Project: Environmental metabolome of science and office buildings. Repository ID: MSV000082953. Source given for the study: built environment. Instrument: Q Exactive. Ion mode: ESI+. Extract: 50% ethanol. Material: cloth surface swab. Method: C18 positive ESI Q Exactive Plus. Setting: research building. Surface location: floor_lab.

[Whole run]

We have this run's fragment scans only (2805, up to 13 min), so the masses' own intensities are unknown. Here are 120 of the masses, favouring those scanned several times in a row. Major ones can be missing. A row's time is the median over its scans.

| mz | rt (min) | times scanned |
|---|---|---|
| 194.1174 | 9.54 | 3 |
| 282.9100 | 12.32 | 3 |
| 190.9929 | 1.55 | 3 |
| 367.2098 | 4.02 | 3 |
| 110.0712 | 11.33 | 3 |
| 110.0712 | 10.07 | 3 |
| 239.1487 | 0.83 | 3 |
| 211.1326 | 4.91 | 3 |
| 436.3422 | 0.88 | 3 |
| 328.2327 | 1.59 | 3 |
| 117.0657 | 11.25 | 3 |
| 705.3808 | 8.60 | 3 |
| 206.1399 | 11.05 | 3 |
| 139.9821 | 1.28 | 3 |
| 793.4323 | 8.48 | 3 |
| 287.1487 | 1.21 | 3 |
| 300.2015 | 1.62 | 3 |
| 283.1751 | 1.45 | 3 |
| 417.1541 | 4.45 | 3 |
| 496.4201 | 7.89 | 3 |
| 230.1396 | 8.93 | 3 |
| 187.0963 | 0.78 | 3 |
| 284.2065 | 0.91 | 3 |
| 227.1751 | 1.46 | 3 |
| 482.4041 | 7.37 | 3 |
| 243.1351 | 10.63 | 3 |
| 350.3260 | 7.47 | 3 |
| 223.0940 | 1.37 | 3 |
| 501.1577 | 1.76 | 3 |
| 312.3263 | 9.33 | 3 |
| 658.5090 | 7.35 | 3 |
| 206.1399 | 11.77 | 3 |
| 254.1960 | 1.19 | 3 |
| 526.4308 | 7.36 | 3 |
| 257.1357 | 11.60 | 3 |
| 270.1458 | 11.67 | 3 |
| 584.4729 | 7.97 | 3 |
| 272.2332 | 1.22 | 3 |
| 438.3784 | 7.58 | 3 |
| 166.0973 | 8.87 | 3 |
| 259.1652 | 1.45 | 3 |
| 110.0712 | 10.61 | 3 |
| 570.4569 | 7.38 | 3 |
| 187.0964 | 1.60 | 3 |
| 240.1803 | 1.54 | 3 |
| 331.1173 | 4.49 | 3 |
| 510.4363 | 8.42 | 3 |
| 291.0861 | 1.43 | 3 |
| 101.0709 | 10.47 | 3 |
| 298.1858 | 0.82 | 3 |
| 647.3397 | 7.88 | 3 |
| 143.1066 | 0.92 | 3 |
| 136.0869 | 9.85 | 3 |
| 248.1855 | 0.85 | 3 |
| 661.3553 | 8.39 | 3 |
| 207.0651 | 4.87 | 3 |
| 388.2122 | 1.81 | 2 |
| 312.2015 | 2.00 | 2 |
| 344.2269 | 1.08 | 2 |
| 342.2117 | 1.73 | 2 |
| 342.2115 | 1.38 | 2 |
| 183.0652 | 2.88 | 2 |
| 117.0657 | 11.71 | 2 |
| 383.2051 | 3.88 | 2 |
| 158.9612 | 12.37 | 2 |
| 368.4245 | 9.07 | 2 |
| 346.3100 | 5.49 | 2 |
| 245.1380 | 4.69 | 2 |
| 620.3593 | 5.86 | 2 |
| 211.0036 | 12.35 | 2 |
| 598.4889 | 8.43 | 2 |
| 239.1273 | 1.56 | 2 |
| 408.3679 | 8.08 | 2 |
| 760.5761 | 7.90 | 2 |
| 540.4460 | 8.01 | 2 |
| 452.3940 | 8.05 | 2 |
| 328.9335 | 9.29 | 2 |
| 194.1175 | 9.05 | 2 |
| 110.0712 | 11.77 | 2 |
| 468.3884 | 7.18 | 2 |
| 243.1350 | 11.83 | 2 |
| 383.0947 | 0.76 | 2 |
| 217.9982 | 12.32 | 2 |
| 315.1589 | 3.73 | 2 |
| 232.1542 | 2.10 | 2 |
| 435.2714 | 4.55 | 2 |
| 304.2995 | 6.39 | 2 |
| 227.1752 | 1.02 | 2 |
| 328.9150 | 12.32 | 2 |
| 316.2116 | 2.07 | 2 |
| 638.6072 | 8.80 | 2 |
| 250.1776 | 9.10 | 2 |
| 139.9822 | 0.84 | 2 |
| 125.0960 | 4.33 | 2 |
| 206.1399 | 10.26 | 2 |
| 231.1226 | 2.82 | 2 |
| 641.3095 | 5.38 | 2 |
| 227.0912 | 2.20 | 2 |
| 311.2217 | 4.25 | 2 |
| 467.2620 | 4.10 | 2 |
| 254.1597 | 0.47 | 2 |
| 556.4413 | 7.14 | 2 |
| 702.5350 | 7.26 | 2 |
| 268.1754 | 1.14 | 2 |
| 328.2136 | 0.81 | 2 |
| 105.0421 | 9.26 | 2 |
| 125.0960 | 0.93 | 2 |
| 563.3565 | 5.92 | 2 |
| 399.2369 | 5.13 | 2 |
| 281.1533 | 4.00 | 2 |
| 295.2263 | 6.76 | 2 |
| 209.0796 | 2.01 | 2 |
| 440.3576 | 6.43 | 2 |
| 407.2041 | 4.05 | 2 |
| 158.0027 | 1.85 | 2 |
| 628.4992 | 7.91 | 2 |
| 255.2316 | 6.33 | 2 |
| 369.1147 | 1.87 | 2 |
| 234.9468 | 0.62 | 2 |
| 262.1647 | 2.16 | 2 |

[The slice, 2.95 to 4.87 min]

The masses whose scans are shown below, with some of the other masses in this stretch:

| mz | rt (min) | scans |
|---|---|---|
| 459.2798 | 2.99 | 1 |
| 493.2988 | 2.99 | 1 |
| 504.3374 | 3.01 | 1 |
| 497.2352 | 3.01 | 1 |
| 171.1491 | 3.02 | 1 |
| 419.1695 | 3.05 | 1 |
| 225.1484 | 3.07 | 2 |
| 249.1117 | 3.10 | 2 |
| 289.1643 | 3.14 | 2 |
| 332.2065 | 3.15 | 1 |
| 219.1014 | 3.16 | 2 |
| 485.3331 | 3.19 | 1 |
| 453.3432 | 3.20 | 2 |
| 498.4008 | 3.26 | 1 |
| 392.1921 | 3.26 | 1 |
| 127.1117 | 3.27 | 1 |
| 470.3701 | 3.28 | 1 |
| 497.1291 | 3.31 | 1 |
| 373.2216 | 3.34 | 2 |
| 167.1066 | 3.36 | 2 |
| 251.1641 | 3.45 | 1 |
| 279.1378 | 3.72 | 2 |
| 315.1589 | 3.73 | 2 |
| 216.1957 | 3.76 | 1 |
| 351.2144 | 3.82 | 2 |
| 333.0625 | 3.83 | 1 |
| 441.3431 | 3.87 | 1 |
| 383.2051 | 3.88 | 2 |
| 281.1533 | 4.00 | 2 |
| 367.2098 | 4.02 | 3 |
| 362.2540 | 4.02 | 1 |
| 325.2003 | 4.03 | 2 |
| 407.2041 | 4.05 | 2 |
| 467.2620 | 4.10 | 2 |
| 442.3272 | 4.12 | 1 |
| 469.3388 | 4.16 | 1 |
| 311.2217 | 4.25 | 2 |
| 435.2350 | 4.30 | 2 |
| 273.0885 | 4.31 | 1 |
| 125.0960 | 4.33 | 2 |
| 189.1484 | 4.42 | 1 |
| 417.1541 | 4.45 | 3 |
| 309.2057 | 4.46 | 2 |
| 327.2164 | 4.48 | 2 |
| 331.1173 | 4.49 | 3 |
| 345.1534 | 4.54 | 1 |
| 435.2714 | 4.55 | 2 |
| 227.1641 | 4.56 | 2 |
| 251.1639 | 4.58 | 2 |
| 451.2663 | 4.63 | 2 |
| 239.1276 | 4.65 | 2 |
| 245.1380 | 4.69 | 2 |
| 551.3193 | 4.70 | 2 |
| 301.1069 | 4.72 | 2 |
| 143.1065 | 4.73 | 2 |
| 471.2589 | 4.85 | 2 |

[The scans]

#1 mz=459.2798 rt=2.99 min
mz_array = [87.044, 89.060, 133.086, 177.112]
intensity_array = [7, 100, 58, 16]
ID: [M+H]+ of C20H42O11. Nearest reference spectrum decaethylene glycol, OCCOCCOCCOCCOCCOCCOCCOCCOCCOCCO; the fit is partial, so an isomer is as likely.
Peak formulas, by exact mass: 87.044: C4H7O2+; 89.060: C4H9O2+; 133.086: C6H13O3+; 177.112: C8H17O4+

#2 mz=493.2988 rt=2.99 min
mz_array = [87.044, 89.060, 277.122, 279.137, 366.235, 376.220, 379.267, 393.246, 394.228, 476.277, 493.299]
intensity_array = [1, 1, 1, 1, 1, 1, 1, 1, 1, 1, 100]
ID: Likely formula C23H42N4O6 ([M+Na]+, ion C23H42N4NaO6+). Another ion of the same compound would help confirm this. (p = 0.80).
Peak formulas, by exact mass: 87.044: C4H7O2+; 366.235: C17H33N3NaO4+; 376.220: C18H31N3NaO4+; 379.267: C18H36N4NaO3+; 393.246: C18H34N4NaO4+; 493.299: C23H42N4NaO6+ precursor

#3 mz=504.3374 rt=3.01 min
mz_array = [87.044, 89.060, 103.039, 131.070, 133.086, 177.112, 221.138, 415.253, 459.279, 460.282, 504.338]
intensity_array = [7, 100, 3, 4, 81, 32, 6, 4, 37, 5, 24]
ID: Tentatively CCOCCOCCOCCOCCOCCOCCOCCOCCOCCOCCO (C22H46O11, [M+NH4]+). (p = 0.64).
Peak formulas, by exact mass: 87.044: C4H7O2+; 89.060: C4H9O2+; 133.086: C6H13O3+; 177.112: C8H17O4+; 221.138: C10H21O5+; 415.253: C18H39O10+ loss of C4H11NO; 459.279: C20H43O11+ loss of C2H7N; 504.338: C22H50NO11+ precursor
Chance of each structure for C22H46O11 [M+NH4]+: CCOCCOCCOCCOCCOCCOCCOCCOCCOCCOCCO (64%); OCCOCCOCCOCCOCCCCOCCOCCOCCOCCOCCO (3%); other (33%)

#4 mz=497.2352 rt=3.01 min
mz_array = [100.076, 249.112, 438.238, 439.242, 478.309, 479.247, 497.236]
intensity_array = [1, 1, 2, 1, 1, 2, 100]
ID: Elutes with scan 1, and together they fit one molecule, C20H42O11, as [M+H]+ there and [M+K]+ here. So this ion is probably C20H42KO11+.

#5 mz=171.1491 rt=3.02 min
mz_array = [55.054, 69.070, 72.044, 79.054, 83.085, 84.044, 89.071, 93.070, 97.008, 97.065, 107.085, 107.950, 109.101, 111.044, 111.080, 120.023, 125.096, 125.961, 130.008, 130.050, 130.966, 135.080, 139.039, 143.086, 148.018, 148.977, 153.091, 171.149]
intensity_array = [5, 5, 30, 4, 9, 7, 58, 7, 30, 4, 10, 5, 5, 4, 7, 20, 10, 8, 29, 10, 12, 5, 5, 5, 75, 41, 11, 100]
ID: Composition C9H19N2O+; not identified further. This scan alone may not settle the call.

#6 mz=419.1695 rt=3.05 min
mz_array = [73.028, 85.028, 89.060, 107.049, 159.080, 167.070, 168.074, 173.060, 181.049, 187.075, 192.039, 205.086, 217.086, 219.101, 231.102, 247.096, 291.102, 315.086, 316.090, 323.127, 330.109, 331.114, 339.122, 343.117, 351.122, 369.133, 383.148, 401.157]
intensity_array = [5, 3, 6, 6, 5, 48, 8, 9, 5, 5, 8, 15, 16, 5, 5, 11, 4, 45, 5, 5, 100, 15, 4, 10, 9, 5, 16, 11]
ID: Likely syringaresinol, COc1cc(C2OCC3C(c4cc(OC)c(O)c(OC)c4)OCC23)cc(OC)c1O or a close isomer (C22H26O8, [M+H]+). (p = 0.79).
Peak formulas, by exact mass: 73.028: C3H5O2+; 89.060: C4H9O2+; 107.049: C7H7O+; 159.080: C11H11O+; 167.070: C9H11O3+; 173.060: C11H9O2+; 181.049: C9H9O4+; 187.075: C12H11O2+; 205.086: C12H13O3+; 217.086: C13H13O3+; 219.101: C13H15O3+; 231.102: C14H15O3+; 247.096: C14H15O4+; 291.102: C19H15O3+; 315.086: C17H15O6+; 323.127: C20H19O4+; 330.109: C18H18O6+•; 343.117: C19H19O6+ loss of C3H8O2; 351.122: C21H19O5+; 369.133: C21H21O6+; 383.148: C22H23O6+ loss of 2 H2O
Chance of each structure for C22H26O8 [M+H]+: syringaresinol, COc1cc(C2OCC3C(c4cc(OC)c(O)c(OC)c4)OCC23)cc(OC)c1O (43%); other (57%)

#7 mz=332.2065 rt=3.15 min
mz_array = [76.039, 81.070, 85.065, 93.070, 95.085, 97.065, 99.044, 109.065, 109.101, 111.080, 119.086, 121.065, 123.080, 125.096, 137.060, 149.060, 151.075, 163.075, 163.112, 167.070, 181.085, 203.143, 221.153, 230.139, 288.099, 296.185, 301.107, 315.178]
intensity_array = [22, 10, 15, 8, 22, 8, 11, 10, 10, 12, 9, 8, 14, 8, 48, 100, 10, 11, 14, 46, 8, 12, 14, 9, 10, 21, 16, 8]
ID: Best ion formula, uncertain: C16H30NO6+. (p = 0.57).
Peak formulas, by exact mass: 81.070: C6H9+; 85.065: C5H9O+; 93.070: C7H9+; 95.085: C7H11+; 97.065: C6H9O+; 99.044: C5H7O2+; 109.065: C7H9O+; 109.101: C8H13+; 111.080: C7H11O+; 119.086: C9H11+; 121.065: C8H9O+; 123.080: C8H11O+; 125.096: C8H13O+; 137.060: C8H9O2+; 149.060: C9H9O2+; 151.075: C9H11O2+; 163.075: C10H11O2+; 163.112: C11H15O+; 167.070: C9H11O3+; 181.085: C10H13O3+; 203.143: C14H19O+; 221.153: C14H21O2+; 230.139: C11H20NO4+; 296.185: C16H26NO4+ loss of 2 H2O

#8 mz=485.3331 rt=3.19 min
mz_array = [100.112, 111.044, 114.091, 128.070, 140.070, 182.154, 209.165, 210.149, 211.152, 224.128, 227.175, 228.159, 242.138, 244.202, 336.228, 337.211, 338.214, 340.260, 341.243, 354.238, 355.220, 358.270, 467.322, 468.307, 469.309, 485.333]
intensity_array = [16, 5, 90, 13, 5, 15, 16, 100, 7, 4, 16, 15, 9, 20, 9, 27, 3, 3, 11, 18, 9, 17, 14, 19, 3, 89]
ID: Likely formula C24H44N4O6 ([M+H]+, ion C24H45N4O6+). (p = 0.98). Likely class: Fatty Acyls.
Peak formulas, by exact mass: 100.112: C6H14N+; 111.044: C6H7O2+; 114.091: C6H12NO+; 128.070: C6H10NO2+; 140.070: C7H10NO2+; 182.154: C11H20NO+; 209.165: C12H21N2O+; 210.149: C12H20NO2+; 227.175: C12H23N2O2+; 228.159: C12H22NO3+; 242.138: C12H20NO4+; 244.202: C12H26N3O2+; 336.228: C18H30N3O3+; 337.211: C18H29N2O4+; 341.243: C18H33N2O4+; 354.238: C18H32N3O4+; 358.270: C18H36N3O4+; 467.322: C24H43N4O5+ loss of H2O; 468.307: C24H42N3O6+ loss of NH3; 485.333: C24H45N4O6+ precursor

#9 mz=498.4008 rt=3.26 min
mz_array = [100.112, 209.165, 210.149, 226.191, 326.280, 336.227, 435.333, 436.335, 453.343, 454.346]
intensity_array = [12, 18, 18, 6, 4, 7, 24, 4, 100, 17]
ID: Precursor loses C2H7N to 453.343. Fragments with one fitting formula: 100.112 C6H14N+. No formula scored well. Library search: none.

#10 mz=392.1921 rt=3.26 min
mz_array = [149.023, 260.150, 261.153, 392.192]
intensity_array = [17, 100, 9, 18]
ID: Likely magnesium adduct ion: MgC16H33N2O5Cl+. (p = 0.54)

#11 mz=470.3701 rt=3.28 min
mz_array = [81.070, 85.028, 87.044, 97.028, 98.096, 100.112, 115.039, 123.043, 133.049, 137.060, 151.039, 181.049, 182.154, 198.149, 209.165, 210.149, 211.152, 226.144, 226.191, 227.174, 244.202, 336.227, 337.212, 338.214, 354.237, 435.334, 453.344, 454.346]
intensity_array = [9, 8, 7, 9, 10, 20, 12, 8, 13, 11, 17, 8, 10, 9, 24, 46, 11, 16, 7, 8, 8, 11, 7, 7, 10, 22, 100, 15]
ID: Tentatively O=C1CCCCC(=O)NCCCCCCNC(=O)CCCCC(=O)NCCCCCCN1 or a related isomer (C24H44N4O4, [M+NH4]+). (p = 0.51).
Peak formulas, by exact mass: 81.070: C6H9+; 85.028: C4H5O2+; 87.044: C4H7O2+; 97.028: C5H5O2+; 98.096: C6H12N+; 100.112: C6H14N+; 115.039: C5H7O3+; 123.043: C7H7O2+; 133.049: C5H9O4+; 137.060: C8H9O2+; 151.039: C8H7O3+; 181.049: C9H9O4+; 182.154: C11H20NO+; 198.149: C11H20NO2+; 209.165: C12H21N2O+; 210.149: C12H20NO2+; 226.144: C12H20NO3+; 226.191: C12H24N3O+; 244.202: C12H26N3O2+; 354.237: C18H32N3O4+; 435.334: C24H43N4O3+ loss of H2O + NH3; 453.344: C24H45N4O4+ loss of NH3
Chance of each structure for C24H44N4O4 [M+NH4]+: O=C1CCCCC(=O)NCCCCCCNC(=O)CCCCC(=O)NCCCCCCN1 (33%); other (67%)

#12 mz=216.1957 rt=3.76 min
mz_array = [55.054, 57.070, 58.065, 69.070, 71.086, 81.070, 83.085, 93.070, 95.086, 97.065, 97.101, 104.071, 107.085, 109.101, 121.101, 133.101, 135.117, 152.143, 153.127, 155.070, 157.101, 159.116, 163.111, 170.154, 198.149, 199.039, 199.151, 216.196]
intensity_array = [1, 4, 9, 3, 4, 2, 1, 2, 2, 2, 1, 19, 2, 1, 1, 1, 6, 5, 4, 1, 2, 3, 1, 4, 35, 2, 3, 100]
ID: Likely formula C12H25NO2 ([M+H]+, ion C12H26NO2+). (p = 0.76).
Peak formulas, by exact mass: 57.070: C4H9+; 58.065: C3H8N+; 69.070: C5H9+; 71.086: C5H11+; 81.070: C6H9+; 93.070: C7H9+; 95.086: C7H11+; 97.065: C6H9O+; 104.071: C4H10NO2+; 107.085: C8H11+; 135.117: C10H15+; 152.143: C10H18N+; 153.127: C10H17O+; 170.154: C10H20NO+ loss of C2H6O; 216.196: C12H26NO2+ precursor

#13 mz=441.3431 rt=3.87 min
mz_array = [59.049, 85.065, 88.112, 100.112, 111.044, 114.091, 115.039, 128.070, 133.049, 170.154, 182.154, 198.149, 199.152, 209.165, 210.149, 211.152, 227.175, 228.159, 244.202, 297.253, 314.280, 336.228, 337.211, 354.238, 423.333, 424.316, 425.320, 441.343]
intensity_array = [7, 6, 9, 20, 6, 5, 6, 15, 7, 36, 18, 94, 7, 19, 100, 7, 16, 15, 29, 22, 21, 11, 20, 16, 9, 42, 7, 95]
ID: Likely formula C23H44N4O4 ([M+H]+, ion C23H45N4O4+). (p = 0.97).
Peak formulas, by exact mass: 59.049: C3H7O+; 85.065: C5H9O+; 88.112: C5H14N+; 100.112: C6H14N+; 111.044: C6H7O2+; 114.091: C6H12NO+; 115.039: C5H7O3+; 128.070: C6H10NO2+; 133.049: C5H9O4+; 170.154: C10H20NO+; 182.154: C11H20NO+; 198.149: C11H20NO2+; 209.165: C12H21N2O+; 210.149: C12H20NO2+; 227.175: C12H23N2O2+; 228.159: C12H22NO3+; 244.202: C12H26N3O2+; 297.253: C17H33N2O2+; 314.280: C17H36N3O2+; 354.238: C18H32N3O4+ loss of C5H13N; 423.333: C23H43N4O3+ loss of H2O; 424.316: C23H42N3O4+ loss of NH3; 441.343: C23H45N4O4+ precursor

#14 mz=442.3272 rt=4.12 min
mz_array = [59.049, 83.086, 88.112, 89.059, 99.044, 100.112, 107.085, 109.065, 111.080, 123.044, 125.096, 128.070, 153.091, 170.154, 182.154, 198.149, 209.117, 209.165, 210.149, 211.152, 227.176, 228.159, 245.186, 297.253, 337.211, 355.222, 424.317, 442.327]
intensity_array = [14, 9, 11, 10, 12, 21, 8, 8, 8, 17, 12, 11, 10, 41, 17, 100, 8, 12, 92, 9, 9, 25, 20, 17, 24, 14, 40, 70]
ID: Likely formula C23H43N3O5 ([M+H]+, ion C23H44N3O5+). (p = 0.93).
Peak formulas, by exact mass: 59.049: C3H7O+; 83.086: C6H11+; 88.112: C5H14N+; 99.044: C5H7O2+; 100.112: C6H14N+; 107.085: C8H11+; 109.065: C7H9O+; 111.080: C7H11O+; 123.044: C7H7O2+; 125.096: C8H13O+; 128.070: C6H10NO2+; 153.091: C9H13O2+; 170.154: C10H20NO+; 182.154: C11H20NO+; 198.149: C11H20NO2+; 209.117: C12H17O3+; 209.165: C12H21N2O+; 210.149: C12H20NO2+; 227.176: C12H23N2O2+; 228.159: C12H22NO3+; 245.186: C12H25N2O3+; 297.253: C17H33N2O2+; 355.222: C18H31N2O5+ loss of C5H13N; 424.317: C23H42N3O4+ loss of H2O; 442.327: C23H44N3O5+ precursor

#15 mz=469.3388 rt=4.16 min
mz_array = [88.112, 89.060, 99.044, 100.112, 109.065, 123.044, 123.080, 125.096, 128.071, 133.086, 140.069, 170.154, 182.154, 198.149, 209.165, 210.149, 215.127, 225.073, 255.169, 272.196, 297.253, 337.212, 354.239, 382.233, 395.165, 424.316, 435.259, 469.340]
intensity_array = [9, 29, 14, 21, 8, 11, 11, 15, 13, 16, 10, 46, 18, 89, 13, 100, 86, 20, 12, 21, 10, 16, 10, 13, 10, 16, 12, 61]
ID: Likely formula C24H44N4O5 ([M+H]+, ion C24H45N4O5+). (p = 0.88).
Peak formulas, by exact mass: 88.112: C5H14N+; 99.044: C5H7O2+; 100.112: C6H14N+; 109.065: C7H9O+; 123.044: C7H7O2+; 123.080: C8H11O+; 125.096: C8H13O+; 128.071: C6H10NO2+; 140.069: C5H8N4O+•; 170.154: C10H20NO+; 182.154: C11H20NO+; 198.149: C11H20NO2+; 209.165: C12H21N2O+; 210.149: C12H20NO2+; 215.127: C11H19O4+; 255.169: C13H23N2O3+; 272.196: C13H26N3O3+; 297.253: C17H33N2O2+; 337.212: C18H29N2O4+; 354.239: C18H32N3O4+; 382.233: C19H32N3O5+ loss of C5H13N; 424.316: C23H42N3O4+ loss of CH3NO; 469.340: C24H45N4O5+ precursor

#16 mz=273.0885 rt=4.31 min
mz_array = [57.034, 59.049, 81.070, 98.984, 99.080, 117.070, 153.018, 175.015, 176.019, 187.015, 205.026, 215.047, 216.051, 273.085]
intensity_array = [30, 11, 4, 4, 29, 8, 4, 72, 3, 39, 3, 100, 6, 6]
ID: Fragments with one fitting formula: 117.070 C9H9+, 99.080 C6H11O+, 59.049 C3H7O+, 57.034 C3H5O+. Candidate ion formulas, none certain: C12H18O5P+ 0.46; C13H18ClO4+ 0.10. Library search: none.

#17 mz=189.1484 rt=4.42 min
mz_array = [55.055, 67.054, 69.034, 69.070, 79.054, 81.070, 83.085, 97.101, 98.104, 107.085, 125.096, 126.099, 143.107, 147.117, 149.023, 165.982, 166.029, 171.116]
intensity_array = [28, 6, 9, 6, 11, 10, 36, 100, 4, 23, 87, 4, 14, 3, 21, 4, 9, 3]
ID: Likely formula C10H20O3 ([M+H]+, ion C10H21O3+). (p = 0.96). Likely class: Fatty Acyls.
Peak formulas, by exact mass: 55.055: C4H7+; 67.054: C5H7+; 69.034: C4H5O+; 69.070: C5H9+; 79.054: C6H7+; 81.070: C6H9+; 83.085: C6H11+; 97.101: C7H13+ loss of C3H8O3; 107.085: C8H11+; 125.096: C8H13O+; 143.107: C8H15O2+ loss of C2H6O

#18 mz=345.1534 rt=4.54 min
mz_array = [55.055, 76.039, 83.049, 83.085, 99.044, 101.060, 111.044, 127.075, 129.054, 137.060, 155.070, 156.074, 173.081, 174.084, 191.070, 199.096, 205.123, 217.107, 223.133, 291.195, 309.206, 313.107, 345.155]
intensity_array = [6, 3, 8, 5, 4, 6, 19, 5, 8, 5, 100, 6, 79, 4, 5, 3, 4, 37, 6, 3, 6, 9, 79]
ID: Composition C16H25O8+; not identified further. (p = 0.99).
Peak formulas, by exact mass: 55.055: C4H7+; 83.049: C5H7O+; 83.085: C6H11+; 99.044: C5H7O2+; 101.060: C5H9O2+; 111.044: C6H7O2+; 127.075: C7H11O2+; 129.054: C6H9O3+; 137.060: C8H9O2+; 155.070: C8H11O3+; 173.081: C8H13O4+; 217.107: C10H17O5+; 223.133: C13H19O3+; 345.155: C16H25O8+ precursor

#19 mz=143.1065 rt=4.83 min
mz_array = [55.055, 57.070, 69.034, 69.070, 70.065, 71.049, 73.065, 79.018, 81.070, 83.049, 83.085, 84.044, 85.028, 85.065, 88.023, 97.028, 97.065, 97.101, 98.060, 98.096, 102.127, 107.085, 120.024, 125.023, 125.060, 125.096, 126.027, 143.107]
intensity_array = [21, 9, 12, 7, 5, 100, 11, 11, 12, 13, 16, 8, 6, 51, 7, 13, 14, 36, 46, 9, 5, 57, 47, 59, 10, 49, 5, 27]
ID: Composition C8H15O2+; not identified further. (p = 1.00).
Peak formulas, by exact mass: 55.055: C4H7+ loss of C4H8O2; 57.070: C4H9+ loss of C4H6O2; 69.034: C4H5O+ loss of C4H10O; 69.070: C5H9+ loss of C3H6O2; 71.049: C4H7O+ loss of C4H8O; 73.065: C4H9O+ loss of C4H6O; 81.070: C6H9+ loss of C2H6O2; 83.049: C5H7O+ loss of C3H8O; 83.085: C6H11+ loss of C2H4O2; 85.028: C4H5O2+ loss of C4H10; 85.065: C5H9O+ loss of C3H6O; 97.065: C6H9O+ loss of C2H6O; 97.101: C7H13+ loss of CH2O2; 107.085: C8H11+ loss of 2 H2O; 125.096: C8H13O+ loss of H2O; 143.107: C8H15O2+ precursor

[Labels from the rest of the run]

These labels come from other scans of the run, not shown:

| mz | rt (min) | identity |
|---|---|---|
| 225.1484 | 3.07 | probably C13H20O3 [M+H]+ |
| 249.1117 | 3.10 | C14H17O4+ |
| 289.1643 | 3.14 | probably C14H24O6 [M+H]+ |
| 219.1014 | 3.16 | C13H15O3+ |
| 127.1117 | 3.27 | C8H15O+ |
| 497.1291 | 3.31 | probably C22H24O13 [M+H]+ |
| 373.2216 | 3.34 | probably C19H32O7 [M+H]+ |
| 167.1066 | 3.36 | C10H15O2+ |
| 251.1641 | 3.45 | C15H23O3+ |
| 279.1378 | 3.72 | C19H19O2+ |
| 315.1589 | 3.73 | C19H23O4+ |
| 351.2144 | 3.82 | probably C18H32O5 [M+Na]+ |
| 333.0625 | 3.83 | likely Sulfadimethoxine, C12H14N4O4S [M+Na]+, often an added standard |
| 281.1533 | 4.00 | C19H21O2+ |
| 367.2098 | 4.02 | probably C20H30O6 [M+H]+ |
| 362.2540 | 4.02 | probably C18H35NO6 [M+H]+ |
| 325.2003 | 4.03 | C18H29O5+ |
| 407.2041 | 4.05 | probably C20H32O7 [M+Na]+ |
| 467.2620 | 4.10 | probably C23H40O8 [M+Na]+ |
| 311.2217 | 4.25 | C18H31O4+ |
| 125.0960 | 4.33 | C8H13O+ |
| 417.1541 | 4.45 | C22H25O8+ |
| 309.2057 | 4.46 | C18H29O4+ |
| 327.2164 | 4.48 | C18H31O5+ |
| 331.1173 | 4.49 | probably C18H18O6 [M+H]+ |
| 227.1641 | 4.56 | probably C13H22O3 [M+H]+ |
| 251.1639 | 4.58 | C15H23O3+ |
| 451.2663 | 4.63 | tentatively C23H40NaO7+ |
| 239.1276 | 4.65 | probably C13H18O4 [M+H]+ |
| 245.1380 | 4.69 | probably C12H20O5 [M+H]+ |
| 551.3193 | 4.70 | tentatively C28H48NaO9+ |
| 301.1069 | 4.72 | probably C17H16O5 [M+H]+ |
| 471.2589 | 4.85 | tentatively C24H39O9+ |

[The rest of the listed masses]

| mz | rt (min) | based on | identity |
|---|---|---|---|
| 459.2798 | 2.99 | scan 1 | tentatively decaethylene glycol or an isomer, C20H42O11 [M+H]+, usually a lab contaminant |
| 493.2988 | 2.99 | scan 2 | probably C23H42N4O6 [M+Na]+ |
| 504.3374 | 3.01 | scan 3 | tentatively CCOCCOCCOCCOCCOCCOCCOCCOCCOCCOCCO, C22H46O11 [M+NH4]+, usually a lab contaminant |
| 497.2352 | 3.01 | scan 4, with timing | probably [M+K]+ of the molecule that gives 459.2798 (tentatively decaethylene glycol or an isomer), usually a lab contaminant |
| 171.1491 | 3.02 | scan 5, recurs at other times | probably C9H19N2O+ (perhaps background, or a peak's tail) |
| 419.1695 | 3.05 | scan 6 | likely syringaresinol or an isomer, C22H26O8 [M+H]+ |
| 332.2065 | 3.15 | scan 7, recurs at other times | tentatively C16H30NO6+ (perhaps background, or a peak's tail) |
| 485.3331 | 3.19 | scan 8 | probably C24H44N4O6 [M+H]+ |
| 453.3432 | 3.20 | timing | probably [M+H]+ of the molecule that gives 470.3701 (tentatively O=C1CCCCC(=O)NCCCCCCNC(=O)CCCCC(=O)NCCCCCCN1 or an isomer), usually a lab contaminant |
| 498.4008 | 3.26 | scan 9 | not assigned |
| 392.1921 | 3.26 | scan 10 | probably a magnesium adduct ion |
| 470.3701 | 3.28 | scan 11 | tentatively O=C1CCCCC(=O)NCCCCCCNC(=O)CCCCC(=O)NCCCCCCN1 or an isomer, C24H44N4O4 [M+NH4]+, usually a lab contaminant |
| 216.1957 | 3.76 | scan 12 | probably C12H25NO2 [M+H]+ |
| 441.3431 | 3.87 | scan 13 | probably C23H44N4O4 [M+H]+ |
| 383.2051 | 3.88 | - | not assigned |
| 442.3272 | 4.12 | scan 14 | probably C23H43N3O5 [M+H]+ |
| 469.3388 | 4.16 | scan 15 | probably C24H44N4O5 [M+H]+ |
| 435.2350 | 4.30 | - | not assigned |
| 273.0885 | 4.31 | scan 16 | not assigned |
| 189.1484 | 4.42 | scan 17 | probably C10H20O3 [M+H]+ |
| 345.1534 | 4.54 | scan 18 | C16H25O8+ |
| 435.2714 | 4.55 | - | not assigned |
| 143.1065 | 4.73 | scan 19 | C8H15O2+ |

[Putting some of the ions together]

- At 2.99 min, 2 masses probably come from one molecule, tentatively decaethylene glycol or an isomer (C20H42O11), usually a lab contaminant: 459.2798 [M+H]+ and 497.2352 [M+K]+.
- At 3.28 min, 2 masses probably come from one molecule, tentatively O=C1CCCCC(=O)NCCCCCCNC(=O)CCCCC(=O)NCCCCCCN1 or an isomer (C24H44N4O4), usually a lab contaminant: 470.3701 [M+NH4]+ and 453.3432 [M+H]+.